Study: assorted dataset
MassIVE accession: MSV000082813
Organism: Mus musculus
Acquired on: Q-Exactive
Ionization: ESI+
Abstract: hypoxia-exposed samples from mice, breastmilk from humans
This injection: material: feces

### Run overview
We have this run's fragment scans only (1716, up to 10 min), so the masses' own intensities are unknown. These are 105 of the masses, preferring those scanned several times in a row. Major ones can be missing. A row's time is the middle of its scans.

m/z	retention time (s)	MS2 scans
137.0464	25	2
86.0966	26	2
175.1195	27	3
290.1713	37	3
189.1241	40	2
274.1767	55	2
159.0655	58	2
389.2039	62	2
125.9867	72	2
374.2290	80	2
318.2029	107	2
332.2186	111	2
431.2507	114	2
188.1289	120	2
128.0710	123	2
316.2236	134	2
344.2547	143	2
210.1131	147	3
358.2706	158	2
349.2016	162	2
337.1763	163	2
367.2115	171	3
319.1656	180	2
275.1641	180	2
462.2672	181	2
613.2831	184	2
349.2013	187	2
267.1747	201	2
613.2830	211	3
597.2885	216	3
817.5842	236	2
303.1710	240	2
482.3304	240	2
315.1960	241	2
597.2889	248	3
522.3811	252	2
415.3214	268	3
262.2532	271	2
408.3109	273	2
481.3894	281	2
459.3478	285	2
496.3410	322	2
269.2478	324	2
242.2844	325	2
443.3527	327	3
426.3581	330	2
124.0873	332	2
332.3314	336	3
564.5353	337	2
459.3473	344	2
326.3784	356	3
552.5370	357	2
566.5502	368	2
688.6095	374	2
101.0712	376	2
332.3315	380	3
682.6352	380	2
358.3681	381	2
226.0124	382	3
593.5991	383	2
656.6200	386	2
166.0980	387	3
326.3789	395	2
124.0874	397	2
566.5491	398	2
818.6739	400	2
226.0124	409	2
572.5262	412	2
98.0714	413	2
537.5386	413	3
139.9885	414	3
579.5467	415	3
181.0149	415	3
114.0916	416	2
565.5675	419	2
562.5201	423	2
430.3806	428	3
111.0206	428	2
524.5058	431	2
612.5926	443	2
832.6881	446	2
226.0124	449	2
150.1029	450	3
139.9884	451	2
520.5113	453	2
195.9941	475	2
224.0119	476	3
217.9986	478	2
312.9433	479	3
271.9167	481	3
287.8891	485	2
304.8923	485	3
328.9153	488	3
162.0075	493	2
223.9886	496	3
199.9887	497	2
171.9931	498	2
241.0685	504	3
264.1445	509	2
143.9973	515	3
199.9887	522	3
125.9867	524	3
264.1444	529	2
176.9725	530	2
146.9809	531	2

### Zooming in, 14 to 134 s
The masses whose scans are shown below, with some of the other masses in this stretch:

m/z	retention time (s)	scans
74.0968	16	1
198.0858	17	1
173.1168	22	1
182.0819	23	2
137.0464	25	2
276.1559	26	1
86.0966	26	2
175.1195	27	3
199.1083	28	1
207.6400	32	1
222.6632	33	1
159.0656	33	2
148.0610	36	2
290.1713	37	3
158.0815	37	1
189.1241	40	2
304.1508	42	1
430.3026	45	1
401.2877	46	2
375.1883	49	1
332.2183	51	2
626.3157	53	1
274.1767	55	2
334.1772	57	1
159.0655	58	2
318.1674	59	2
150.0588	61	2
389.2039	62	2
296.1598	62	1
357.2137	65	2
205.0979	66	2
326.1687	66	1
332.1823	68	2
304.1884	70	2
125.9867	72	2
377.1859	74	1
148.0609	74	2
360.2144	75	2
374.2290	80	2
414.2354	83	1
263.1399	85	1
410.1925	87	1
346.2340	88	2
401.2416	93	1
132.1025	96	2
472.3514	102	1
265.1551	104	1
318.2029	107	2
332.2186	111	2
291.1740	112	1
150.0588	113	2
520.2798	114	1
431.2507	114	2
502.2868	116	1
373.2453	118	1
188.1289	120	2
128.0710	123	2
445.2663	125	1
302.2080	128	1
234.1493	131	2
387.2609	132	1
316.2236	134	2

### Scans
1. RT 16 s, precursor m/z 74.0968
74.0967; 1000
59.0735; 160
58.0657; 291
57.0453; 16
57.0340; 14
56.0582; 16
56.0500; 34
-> Ion formula C4H12N+; adduct and structure open.
Peak assignments: m/z 74.0967 precursor; m/z 58.0657 C3H8N+ loss of CH4

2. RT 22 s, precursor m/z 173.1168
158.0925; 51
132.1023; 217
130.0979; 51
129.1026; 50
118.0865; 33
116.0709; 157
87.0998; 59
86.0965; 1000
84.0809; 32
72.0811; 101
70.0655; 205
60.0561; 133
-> By mass alone: 158.0925 C6H12N3O2+, 132.1023 C6H14NO2+, 130.0979 C5H12N3O+, 116.0709 C5H10NO2+. Formula: undetermined. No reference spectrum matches.

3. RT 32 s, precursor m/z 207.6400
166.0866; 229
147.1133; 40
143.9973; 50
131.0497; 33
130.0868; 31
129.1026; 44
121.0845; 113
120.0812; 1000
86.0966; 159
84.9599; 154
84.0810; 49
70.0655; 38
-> Formula: undetermined. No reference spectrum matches.

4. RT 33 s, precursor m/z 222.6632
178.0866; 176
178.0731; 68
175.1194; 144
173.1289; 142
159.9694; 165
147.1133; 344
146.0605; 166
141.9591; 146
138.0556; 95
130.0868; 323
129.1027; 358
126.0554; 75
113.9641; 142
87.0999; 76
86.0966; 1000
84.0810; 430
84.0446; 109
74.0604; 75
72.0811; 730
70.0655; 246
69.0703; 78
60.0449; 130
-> Formula: undetermined. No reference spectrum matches.

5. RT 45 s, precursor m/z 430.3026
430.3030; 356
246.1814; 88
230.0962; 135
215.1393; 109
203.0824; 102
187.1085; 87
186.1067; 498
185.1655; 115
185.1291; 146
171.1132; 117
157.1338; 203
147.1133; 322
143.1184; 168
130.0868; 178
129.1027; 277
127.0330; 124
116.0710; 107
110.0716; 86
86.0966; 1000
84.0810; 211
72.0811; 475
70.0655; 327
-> Ion C20H40N5O5+, likely [M+H]+ of C20H39N5O5; structure open.
Peak assignments: m/z 430.3030 precursor; m/z 246.1814 C11H24N3O3+; m/z 230.0962 C17H12N+; m/z 215.1393 C10H19N2O3+; m/z 203.0824 C11H11N2O2+; m/z 185.1655 C10H21N2O+; m/z 185.1291 C9H17N2O2+; m/z 171.1132 C8H15N2O2+; m/z 157.1338 C8H17N2O+; m/z 147.1133 C6H15N2O2+; m/z 143.1184 C7H15N2O+; m/z 130.0868 C6H12NO2+; m/z 129.1027 C6H13N2O+; m/z 116.0710 C5H10NO2+; m/z 110.0716 C5H8N3+; m/z 86.0966 C5H12N+; m/z 84.0810 C5H10N+; m/z 72.0811 C4H10N+; m/z 70.0655 C4H8N+

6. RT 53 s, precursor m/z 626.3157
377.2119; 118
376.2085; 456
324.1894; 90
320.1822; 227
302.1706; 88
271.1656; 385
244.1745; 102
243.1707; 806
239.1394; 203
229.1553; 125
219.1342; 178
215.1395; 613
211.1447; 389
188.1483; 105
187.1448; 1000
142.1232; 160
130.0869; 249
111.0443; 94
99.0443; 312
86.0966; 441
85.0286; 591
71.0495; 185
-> By mass alone: 142.1232 C8H16NO+, 130.0869 C6H12NO2+, 111.0443 C6H7O2+, 99.0443 C5H7O2+, 86.0966 C5H12N+, 85.0286 C4H5O2+, 71.0495 C4H7O+. Often a marker: 86.0966 (leucine or isoleucine immonium); isomers are possible. Formula: undetermined. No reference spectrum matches.

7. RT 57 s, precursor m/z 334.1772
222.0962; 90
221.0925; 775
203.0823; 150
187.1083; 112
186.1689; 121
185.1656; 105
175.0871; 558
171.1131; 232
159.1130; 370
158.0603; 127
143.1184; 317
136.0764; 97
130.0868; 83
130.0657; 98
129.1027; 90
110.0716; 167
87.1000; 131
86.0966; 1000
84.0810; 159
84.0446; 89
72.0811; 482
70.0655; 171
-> Ion formula C17H24N3O4+; adduct and structure open. Another ion of the same compound would help confirm this.
Peak assignments: m/z 221.0925 C11H13N2O3+; m/z 203.0823 C11H11N2O2+; m/z 187.1083 C8H15N2O3+; m/z 175.0871 C10H11N2O+; m/z 171.1131 C8H15N2O2+; m/z 159.1130 C7H15N2O2+; m/z 158.0603 C10H8NO+; m/z 143.1184 C7H15N2O+; m/z 136.0764 C8H10NO+; m/z 130.0868 C6H12NO2+; m/z 130.0657 C9H8N+; m/z 129.1027 C6H13N2O+; m/z 110.0716 C5H8N3+; m/z 86.0966 C5H12N+; m/z 84.0810 C5H10N+; m/z 84.0446 C4H6NO+; m/z 72.0811 C4H10N+; m/z 70.0655 C4H8N+

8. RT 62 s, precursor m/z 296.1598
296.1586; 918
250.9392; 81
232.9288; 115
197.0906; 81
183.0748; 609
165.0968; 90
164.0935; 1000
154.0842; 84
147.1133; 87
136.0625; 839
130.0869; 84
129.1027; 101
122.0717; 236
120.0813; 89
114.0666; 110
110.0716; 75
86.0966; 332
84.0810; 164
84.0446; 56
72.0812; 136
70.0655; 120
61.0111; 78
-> By mass alone: 164.0935 C7H10N5+, 147.1133 C6H15N2O2+, 136.0625 C5H6N5+, 130.0869 C6H12NO2+, 129.1027 C6H13N2O+, 122.0717 C6H8N3+, 120.0813 C8H10N+, 114.0666 C4H8N3O+, 110.0716 C5H8N3+, 86.0966 C5H12N+, 84.0810 C5H10N+, 84.0446 C4H6NO+, 72.0812 C4H10N+, 70.0655 C4H8N+. Often a marker: 136.0625 (protonated adenine), 86.0966 (leucine or isoleucine immonium), 84.0810 (lysine or pipecolate immonium); isomers are possible. Formula: undetermined. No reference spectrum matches.

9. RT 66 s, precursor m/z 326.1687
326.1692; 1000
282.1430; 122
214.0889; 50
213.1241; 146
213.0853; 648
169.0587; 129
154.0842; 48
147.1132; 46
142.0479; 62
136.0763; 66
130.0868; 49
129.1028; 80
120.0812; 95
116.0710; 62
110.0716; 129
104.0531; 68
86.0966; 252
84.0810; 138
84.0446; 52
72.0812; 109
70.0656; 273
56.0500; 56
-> Ion C13H25N3NaO5+, likely [M+Na]+ of C13H25N3O5; structure open.
Peak assignments: m/z 326.1692 precursor; m/z 282.1430 C11H21N3NaO4+ loss of C2H4O; m/z 213.1241 C10H17N2O3+; m/z 213.0853 C7H14N2NaO4+; m/z 169.0587 C5H10N2NaO3+; m/z 154.0842 C6H13NNaO2+; m/z 147.1132 C6H15N2O2+; m/z 142.0479 C4H9NNaO3+; m/z 136.0763 C8H10NO+; m/z 130.0868 C6H12NO2+; m/z 129.1028 C6H13N2O+; m/z 120.0812 C8H10N+; m/z 116.0710 C5H10NO2+; m/z 110.0716 C5H8N3+; m/z 86.0966 C5H12N+; m/z 84.0810 C5H10N+; m/z 84.0446 C4H6NO+; m/z 72.0812 C4H10N+; m/z 70.0656 C4H8N+; m/z 56.0500 C3H6N+

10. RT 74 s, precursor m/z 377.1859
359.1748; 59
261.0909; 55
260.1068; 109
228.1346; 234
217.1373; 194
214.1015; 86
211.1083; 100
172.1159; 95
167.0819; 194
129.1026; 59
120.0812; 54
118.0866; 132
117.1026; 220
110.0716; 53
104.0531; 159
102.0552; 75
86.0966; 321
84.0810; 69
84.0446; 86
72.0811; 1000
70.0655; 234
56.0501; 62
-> Ion C15H29N4O5S+, likely [M+H]+ of C15H28N4O5S; structure open.
Peak assignments: m/z 359.1748 C15H27N4O4S+ loss of H2O; m/z 261.0909 C10H17N2O4S+; m/z 260.1068 C10H18N3O3S+; m/z 228.1346 C10H18N3O3+; m/z 217.1373 C10H21N2OS+; m/z 214.1015 C9H16N3OS+; m/z 211.1083 C10H15N2O3+; m/z 172.1159 C9H18NS+; m/z 167.0819 C8H11N2O2+; m/z 129.1026 C6H13N2O+; m/z 120.0812 C8H10N+; m/z 118.0866 C5H12NO2+; m/z 117.1026 C5H13N2O+; m/z 110.0716 C5H8N3+; m/z 104.0531 C4H10NS+; m/z 102.0552 C4H8NO2+; m/z 86.0966 C5H12N+; m/z 84.0810 C5H10N+; m/z 84.0446 C4H6NO+; m/z 72.0811 C4H10N+; m/z 70.0655 C4H8N+; m/z 56.0501 C3H6N+

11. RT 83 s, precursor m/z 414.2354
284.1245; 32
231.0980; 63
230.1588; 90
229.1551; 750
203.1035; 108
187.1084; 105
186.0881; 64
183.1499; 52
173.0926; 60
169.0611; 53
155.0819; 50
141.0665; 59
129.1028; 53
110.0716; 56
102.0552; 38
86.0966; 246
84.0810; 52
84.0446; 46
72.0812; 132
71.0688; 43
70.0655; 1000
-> Ion C18H32N5O6+, likely [M+H]+ of C18H31N5O6; structure open.
Peak assignments: m/z 231.0980 C9H15N2O5+; m/z 229.1551 C11H21N2O3+; m/z 203.1035 C8H15N2O4+; m/z 187.1084 C8H15N2O3+; m/z 186.0881 C7H12N3O3+; m/z 183.1499 C10H19N2O+; m/z 173.0926 C7H13N2O3+; m/z 169.0611 C7H9N2O3+; m/z 155.0819 C7H11N2O2+; m/z 141.0665 C6H9N2O2+; m/z 129.1028 C6H13N2O+; m/z 110.0716 C5H8N3+; m/z 86.0966 C5H12N+; m/z 84.0810 C5H10N+; m/z 84.0446 C4H6NO+; m/z 72.0812 C4H10N+; m/z 70.0655 C4H8N+

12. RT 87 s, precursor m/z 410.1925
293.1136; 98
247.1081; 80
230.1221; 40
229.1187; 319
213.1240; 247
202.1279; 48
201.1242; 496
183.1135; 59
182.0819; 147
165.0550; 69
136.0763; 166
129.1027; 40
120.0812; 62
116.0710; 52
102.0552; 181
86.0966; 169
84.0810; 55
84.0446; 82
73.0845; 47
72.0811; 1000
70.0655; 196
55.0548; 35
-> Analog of Glu-Val-Phe (CC(C)C(NC(=O)C(N)CCC(=O)O)C(=O)NC(Cc1ccccc1)C(=O)O); mass difference +15.9949, +O. 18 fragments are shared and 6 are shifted. Formula C19H27N3O7, [M+H]+. The scaffold is a hypothesis.
Peak assignments: m/z 229.1187 C10H17N2O4+; m/z 213.1240 C10H17N2O3+; m/z 201.1242 C9H17N2O3+; m/z 183.1135 C9H15N2O2+; m/z 182.0819 C9H12NO3+; m/z 165.0550 C9H9O3+; m/z 136.0763 C8H10NO+; m/z 129.1027 C6H13N2O+; m/z 120.0812 C8H10N+; m/z 116.0710 C5H10NO2+; m/z 102.0552 C4H8NO2+; m/z 86.0966 C5H12N+; m/z 84.0810 C5H10N+; m/z 84.0446 C4H6NO+; m/z 72.0811 C4H10N+; m/z 70.0655 C4H8N+; m/z 55.0548 C4H7+

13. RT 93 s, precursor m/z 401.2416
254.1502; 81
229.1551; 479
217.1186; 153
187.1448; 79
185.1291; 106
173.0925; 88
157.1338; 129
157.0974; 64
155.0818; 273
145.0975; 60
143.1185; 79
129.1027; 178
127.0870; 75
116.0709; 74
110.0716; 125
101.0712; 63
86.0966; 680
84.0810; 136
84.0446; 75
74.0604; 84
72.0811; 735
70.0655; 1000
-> Ion C18H33N4O6+, likely [M+H]+ of C18H32N4O6; structure open.
Peak assignments: m/z 254.1502 C12H20N3O3+; m/z 229.1551 C11H21N2O3+; m/z 217.1186 C9H17N2O4+; m/z 187.1448 C9H19N2O2+; m/z 185.1291 C9H17N2O2+; m/z 173.0925 C7H13N2O3+; m/z 157.1338 C8H17N2O+; m/z 157.0974 C7H13N2O2+; m/z 155.0818 C7H11N2O2+; m/z 145.0975 C6H13N2O2+; m/z 143.1185 C7H15N2O+; m/z 129.1027 C6H13N2O+; m/z 127.0870 C6H11N2O+; m/z 116.0709 C5H10NO2+; m/z 110.0716 C5H8N3+; m/z 101.0712 C4H9N2O+; m/z 86.0966 C5H12N+; m/z 84.0810 C5H10N+; m/z 84.0446 C4H6NO+; m/z 74.0604 C3H8NO+; m/z 72.0811 C4H10N+; m/z 70.0655 C4H8N+

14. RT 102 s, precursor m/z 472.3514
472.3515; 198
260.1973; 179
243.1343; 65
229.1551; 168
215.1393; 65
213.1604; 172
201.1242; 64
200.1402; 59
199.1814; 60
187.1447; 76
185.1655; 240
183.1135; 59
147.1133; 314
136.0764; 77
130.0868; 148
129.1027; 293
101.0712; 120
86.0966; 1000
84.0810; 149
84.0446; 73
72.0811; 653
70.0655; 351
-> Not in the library, but it fragments like leucylvalyllysine (CC(C)CC(N)C(=O)NC(C(=O)NC(CCCCN)C(=O)O)C(C)C) offset by +113.0841 = +C6H11NO. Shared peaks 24, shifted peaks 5. Formula C23H45N5O5, [M+H]+. Probably a leucine or isoleucine residue added; the site is not known. The scaffold is a hypothesis.
Peak assignments: m/z 472.3515 precursor; m/z 260.1973 C12H26N3O3+; m/z 243.1343 C11H19N2O4+; m/z 229.1551 C11H21N2O3+; m/z 215.1393 C10H19N2O3+; m/z 213.1604 C11H21N2O2+; m/z 201.1242 C9H17N2O3+; m/z 200.1402 C9H18N3O2+; m/z 199.1814 C11H23N2O+; m/z 185.1655 C10H21N2O+; m/z 183.1135 C9H15N2O2+; m/z 147.1133 C6H15N2O2+; m/z 130.0868 C6H12NO2+; m/z 129.1027 C6H13N2O+; m/z 101.0712 C4H9N2O+; m/z 86.0966 C5H12N+; m/z 84.0810 C5H10N+; m/z 84.0446 C4H6NO+; m/z 72.0811 C4H10N+; m/z 70.0655 C4H8N+

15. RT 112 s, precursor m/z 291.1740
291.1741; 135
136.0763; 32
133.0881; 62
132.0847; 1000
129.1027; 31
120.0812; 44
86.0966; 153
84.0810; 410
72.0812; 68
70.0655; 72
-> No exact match. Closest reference: Met-Leu, CSCCC(N)C(=O)NC(CC(C)C)C(=O)O ([M+H]+ 263.1424), shifted by +28.0313 (+C2H4). 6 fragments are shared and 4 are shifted. So [M+H]+ of C13H26N2O3S. The scaffold is a hypothesis.
Peak assignments: m/z 291.1741 precursor; m/z 132.0847 C6H14NS+; m/z 120.0812 C8H10N+; m/z 86.0966 C5H12N+; m/z 84.0810 C5H10N+; m/z 70.0655 C4H8N+

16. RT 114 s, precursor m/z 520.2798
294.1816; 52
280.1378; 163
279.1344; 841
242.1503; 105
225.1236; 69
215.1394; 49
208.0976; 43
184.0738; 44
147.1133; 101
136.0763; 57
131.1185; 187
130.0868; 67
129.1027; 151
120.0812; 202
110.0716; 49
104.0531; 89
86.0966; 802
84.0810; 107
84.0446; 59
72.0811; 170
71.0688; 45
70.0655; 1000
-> Ion C25H38N5O7+, likely [M+H]+ of C25H37N5O7; structure open.
Peak assignments: m/z 294.1816 C15H24N3O3+; m/z 279.1344 C14H19N2O4+; m/z 242.1503 C11H20N3O3+; m/z 225.1236 C11H17N2O3+; m/z 215.1394 C10H19N2O3+; m/z 208.0976 C11H14NO3+; m/z 147.1133 C6H15N2O2+; m/z 136.0763 C8H10NO+; m/z 131.1185 C6H15N2O+; m/z 130.0868 C6H12NO2+; m/z 129.1027 C6H13N2O+; m/z 120.0812 C8H10N+; m/z 110.0716 C5H8N3+; m/z 86.0966 C5H12N+; m/z 84.0810 C5H10N+; m/z 84.0446 C4H6NO+; m/z 72.0811 C4H10N+; m/z 70.0655 C4H8N+
Possible structures for C25H37N5O7 [M+H]+ (probability): CC(C)CC(N)C(=O)NC(CCC(N)=O)C(=O)N1CCCC1C(=O)NC(Cc1ccc(O)cc1)C(=O)O (in silico) 0.17; not listed 0.83

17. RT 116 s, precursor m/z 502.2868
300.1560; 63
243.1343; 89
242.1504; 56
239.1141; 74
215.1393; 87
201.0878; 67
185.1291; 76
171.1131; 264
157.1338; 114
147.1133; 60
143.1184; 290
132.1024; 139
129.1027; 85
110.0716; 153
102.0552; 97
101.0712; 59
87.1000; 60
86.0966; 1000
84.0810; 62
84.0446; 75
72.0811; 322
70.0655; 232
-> Ion C22H40N5O8+, likely [M+H]+ of C22H39N5O8; structure open.
Peak assignments: m/z 300.1560 C13H22N3O5+; m/z 243.1343 C11H19N2O4+; m/z 242.1504 C11H20N3O3+; m/z 215.1393 C10H19N2O3+; m/z 201.0878 C8H13N2O4+; m/z 185.1291 C9H17N2O2+; m/z 171.1131 C8H15N2O2+; m/z 157.1338 C8H17N2O+; m/z 147.1133 C6H15N2O2+; m/z 143.1184 C7H15N2O+; m/z 132.1024 C6H14NO2+; m/z 129.1027 C6H13N2O+; m/z 110.0716 C5H8N3+; m/z 102.0552 C4H8NO2+; m/z 101.0712 C4H9N2O+; m/z 86.0966 C5H12N+; m/z 84.0810 C5H10N+; m/z 84.0446 C4H6NO+; m/z 72.0811 C4H10N+; m/z 70.0655 C4H8N+

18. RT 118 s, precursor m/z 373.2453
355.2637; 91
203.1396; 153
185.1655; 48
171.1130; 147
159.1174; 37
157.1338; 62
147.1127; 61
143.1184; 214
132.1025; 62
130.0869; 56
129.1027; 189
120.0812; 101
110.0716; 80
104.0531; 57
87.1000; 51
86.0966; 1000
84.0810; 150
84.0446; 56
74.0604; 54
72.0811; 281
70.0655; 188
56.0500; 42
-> Ion C17H33N4O5+, likely [M+H]+ of C17H32N4O5; structure open.
Peak assignments: m/z 203.1396 C9H19N2O3+; m/z 185.1655 C10H21N2O+; m/z 171.1130 C8H15N2O2+; m/z 157.1338 C8H17N2O+; m/z 147.1127 C6H15N2O2+; m/z 143.1184 C7H15N2O+; m/z 132.1025 C6H14NO2+; m/z 130.0869 C6H12NO2+; m/z 129.1027 C6H13N2O+; m/z 120.0812 C8H10N+; m/z 110.0716 C5H8N3+; m/z 86.0966 C5H12N+; m/z 84.0810 C5H10N+; m/z 84.0446 C4H6NO+; m/z 74.0604 C3H8NO+; m/z 72.0811 C4H10N+; m/z 70.0655 C4H8N+; m/z 56.0500 C3H6N+

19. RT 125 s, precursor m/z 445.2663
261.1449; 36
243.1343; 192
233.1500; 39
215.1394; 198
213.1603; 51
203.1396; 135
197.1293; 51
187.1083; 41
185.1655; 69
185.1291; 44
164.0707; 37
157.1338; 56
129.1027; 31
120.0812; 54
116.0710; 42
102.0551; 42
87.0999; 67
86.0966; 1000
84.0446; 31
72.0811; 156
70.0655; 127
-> Ion C20H37N4O7+, likely [M+H]+ of C20H36N4O7; structure open.
Peak assignments: m/z 243.1343 C11H19N2O4+; m/z 215.1394 C10H19N2O3+; m/z 213.1603 C11H21N2O2+; m/z 203.1396 C9H19N2O3+; m/z 197.1293 C10H17N2O2+; m/z 187.1083 C8H15N2O3+; m/z 185.1655 C10H21N2O+; m/z 185.1291 C9H17N2O2+; m/z 157.1338 C8H17N2O+; m/z 120.0812 C8H10N+; m/z 116.0710 C5H10NO2+; m/z 102.0551 C4H8NO2+; m/z 86.0966 C5H12N+; m/z 72.0811 C4H10N+; m/z 70.0655 C4H8N+
Possible structures for C20H36N4O7 [M+H]+ (probability): CCC(C)C(NC(=O)C(C)NC(=O)C(CCC(=O)O)NC(=O)C(N)CC(C)C)C(=O)O (in silico) 0.10; not listed 0.90

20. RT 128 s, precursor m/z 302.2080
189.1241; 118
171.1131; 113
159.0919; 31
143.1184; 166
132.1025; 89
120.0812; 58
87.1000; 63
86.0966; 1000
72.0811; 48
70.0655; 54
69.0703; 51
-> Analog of Leucylvaline (CC(C)CC(N)C(=O)NC(C(=O)O)C(C)C); mass difference +71.0371, +C3H5NO. 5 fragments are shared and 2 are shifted. Ion C14H28N3O4+, neutral C14H27N3O4. The scaffold is a hypothesis.
Peak assignments: m/z 189.1241 C8H17N2O3+; m/z 143.1184 C7H15N2O+; m/z 132.1025 C6H14NO2+; m/z 86.0966 C5H12N+; m/z 72.0811 C4H10N+; m/z 70.0655 C4H8N+; m/z 69.0703 C5H9+

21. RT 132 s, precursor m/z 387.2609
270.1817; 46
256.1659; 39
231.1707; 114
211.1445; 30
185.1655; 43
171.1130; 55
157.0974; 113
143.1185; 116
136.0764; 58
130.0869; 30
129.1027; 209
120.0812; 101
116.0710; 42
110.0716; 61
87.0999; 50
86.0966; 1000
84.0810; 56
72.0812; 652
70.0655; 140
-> Ion C18H35N4O5+, likely [M+H]+ of C18H34N4O5; structure open. Likely class: Polypeptides.
Peak assignments: m/z 270.1817 C13H24N3O3+; m/z 231.1707 C11H23N2O3+; m/z 185.1655 C10H21N2O+; m/z 171.1130 C8H15N2O2+; m/z 157.0974 C7H13N2O2+; m/z 143.1185 C7H15N2O+; m/z 136.0764 C8H10NO+; m/z 129.1027 C6H13N2O+; m/z 120.0812 C8H10N+; m/z 116.0710 C5H10NO2+; m/z 110.0716 C5H8N3+; m/z 86.0966 C5H12N+; m/z 84.0810 C5H10N+; m/z 72.0812 C4H10N+; m/z 70.0655 C4H8N+

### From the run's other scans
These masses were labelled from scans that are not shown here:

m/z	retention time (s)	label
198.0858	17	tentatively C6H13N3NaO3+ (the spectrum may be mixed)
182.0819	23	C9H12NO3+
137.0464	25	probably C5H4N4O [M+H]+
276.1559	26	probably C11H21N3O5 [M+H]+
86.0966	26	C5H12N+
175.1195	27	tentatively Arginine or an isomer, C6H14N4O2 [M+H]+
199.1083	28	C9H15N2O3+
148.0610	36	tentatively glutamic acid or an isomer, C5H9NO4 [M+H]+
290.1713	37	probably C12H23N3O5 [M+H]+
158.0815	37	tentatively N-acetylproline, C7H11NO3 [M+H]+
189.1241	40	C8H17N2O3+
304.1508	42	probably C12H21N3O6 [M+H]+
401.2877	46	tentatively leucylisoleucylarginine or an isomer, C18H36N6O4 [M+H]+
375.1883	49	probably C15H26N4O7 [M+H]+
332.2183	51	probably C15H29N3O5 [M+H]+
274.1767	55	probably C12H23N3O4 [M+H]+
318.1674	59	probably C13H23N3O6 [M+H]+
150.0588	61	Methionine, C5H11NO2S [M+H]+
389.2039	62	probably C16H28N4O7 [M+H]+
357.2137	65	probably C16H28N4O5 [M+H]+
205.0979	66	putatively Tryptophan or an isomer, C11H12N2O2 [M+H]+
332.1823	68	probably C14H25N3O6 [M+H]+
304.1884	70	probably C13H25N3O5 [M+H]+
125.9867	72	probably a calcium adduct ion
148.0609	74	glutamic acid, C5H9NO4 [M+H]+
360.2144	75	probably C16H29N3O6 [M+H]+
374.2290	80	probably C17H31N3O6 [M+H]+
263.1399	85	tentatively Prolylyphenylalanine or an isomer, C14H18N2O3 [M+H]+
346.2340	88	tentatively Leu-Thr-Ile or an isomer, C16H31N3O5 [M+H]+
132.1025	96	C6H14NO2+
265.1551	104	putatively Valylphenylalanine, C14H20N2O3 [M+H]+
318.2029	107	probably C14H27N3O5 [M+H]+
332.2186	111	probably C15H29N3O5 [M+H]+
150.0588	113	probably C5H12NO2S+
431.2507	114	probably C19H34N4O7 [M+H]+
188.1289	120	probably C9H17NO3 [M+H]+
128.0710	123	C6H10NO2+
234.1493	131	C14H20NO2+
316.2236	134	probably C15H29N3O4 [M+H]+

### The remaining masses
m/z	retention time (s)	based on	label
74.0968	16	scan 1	C4H12N+
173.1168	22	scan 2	unlabelled
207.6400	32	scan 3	unlabelled
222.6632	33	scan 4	unlabelled
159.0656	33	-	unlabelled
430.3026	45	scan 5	probably C20H39N5O5 [M+H]+
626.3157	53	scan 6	unlabelled
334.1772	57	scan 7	probably C17H24N3O4+
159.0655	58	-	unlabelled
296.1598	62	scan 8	unlabelled
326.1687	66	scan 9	probably C13H25N3O5 [M+Na]+
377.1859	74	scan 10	probably C15H28N4O5S [M+H]+
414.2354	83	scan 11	probably C18H31N5O6 [M+H]+
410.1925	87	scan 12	probably C19H27N3O7 [M+H]+
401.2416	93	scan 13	probably C18H32N4O6 [M+H]+
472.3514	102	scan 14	probably C23H45N5O5 [M+H]+
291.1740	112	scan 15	probably C13H26N2O3S [M+H]+
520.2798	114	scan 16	probably C25H37N5O7 [M+H]+
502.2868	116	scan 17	probably C22H39N5O8 [M+H]+
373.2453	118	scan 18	probably C17H32N4O5 [M+H]+
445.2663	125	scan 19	probably C20H36N4O7 [M+H]+
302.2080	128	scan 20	C14H28N3O4+
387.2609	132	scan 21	probably C18H34N4O5 [M+H]+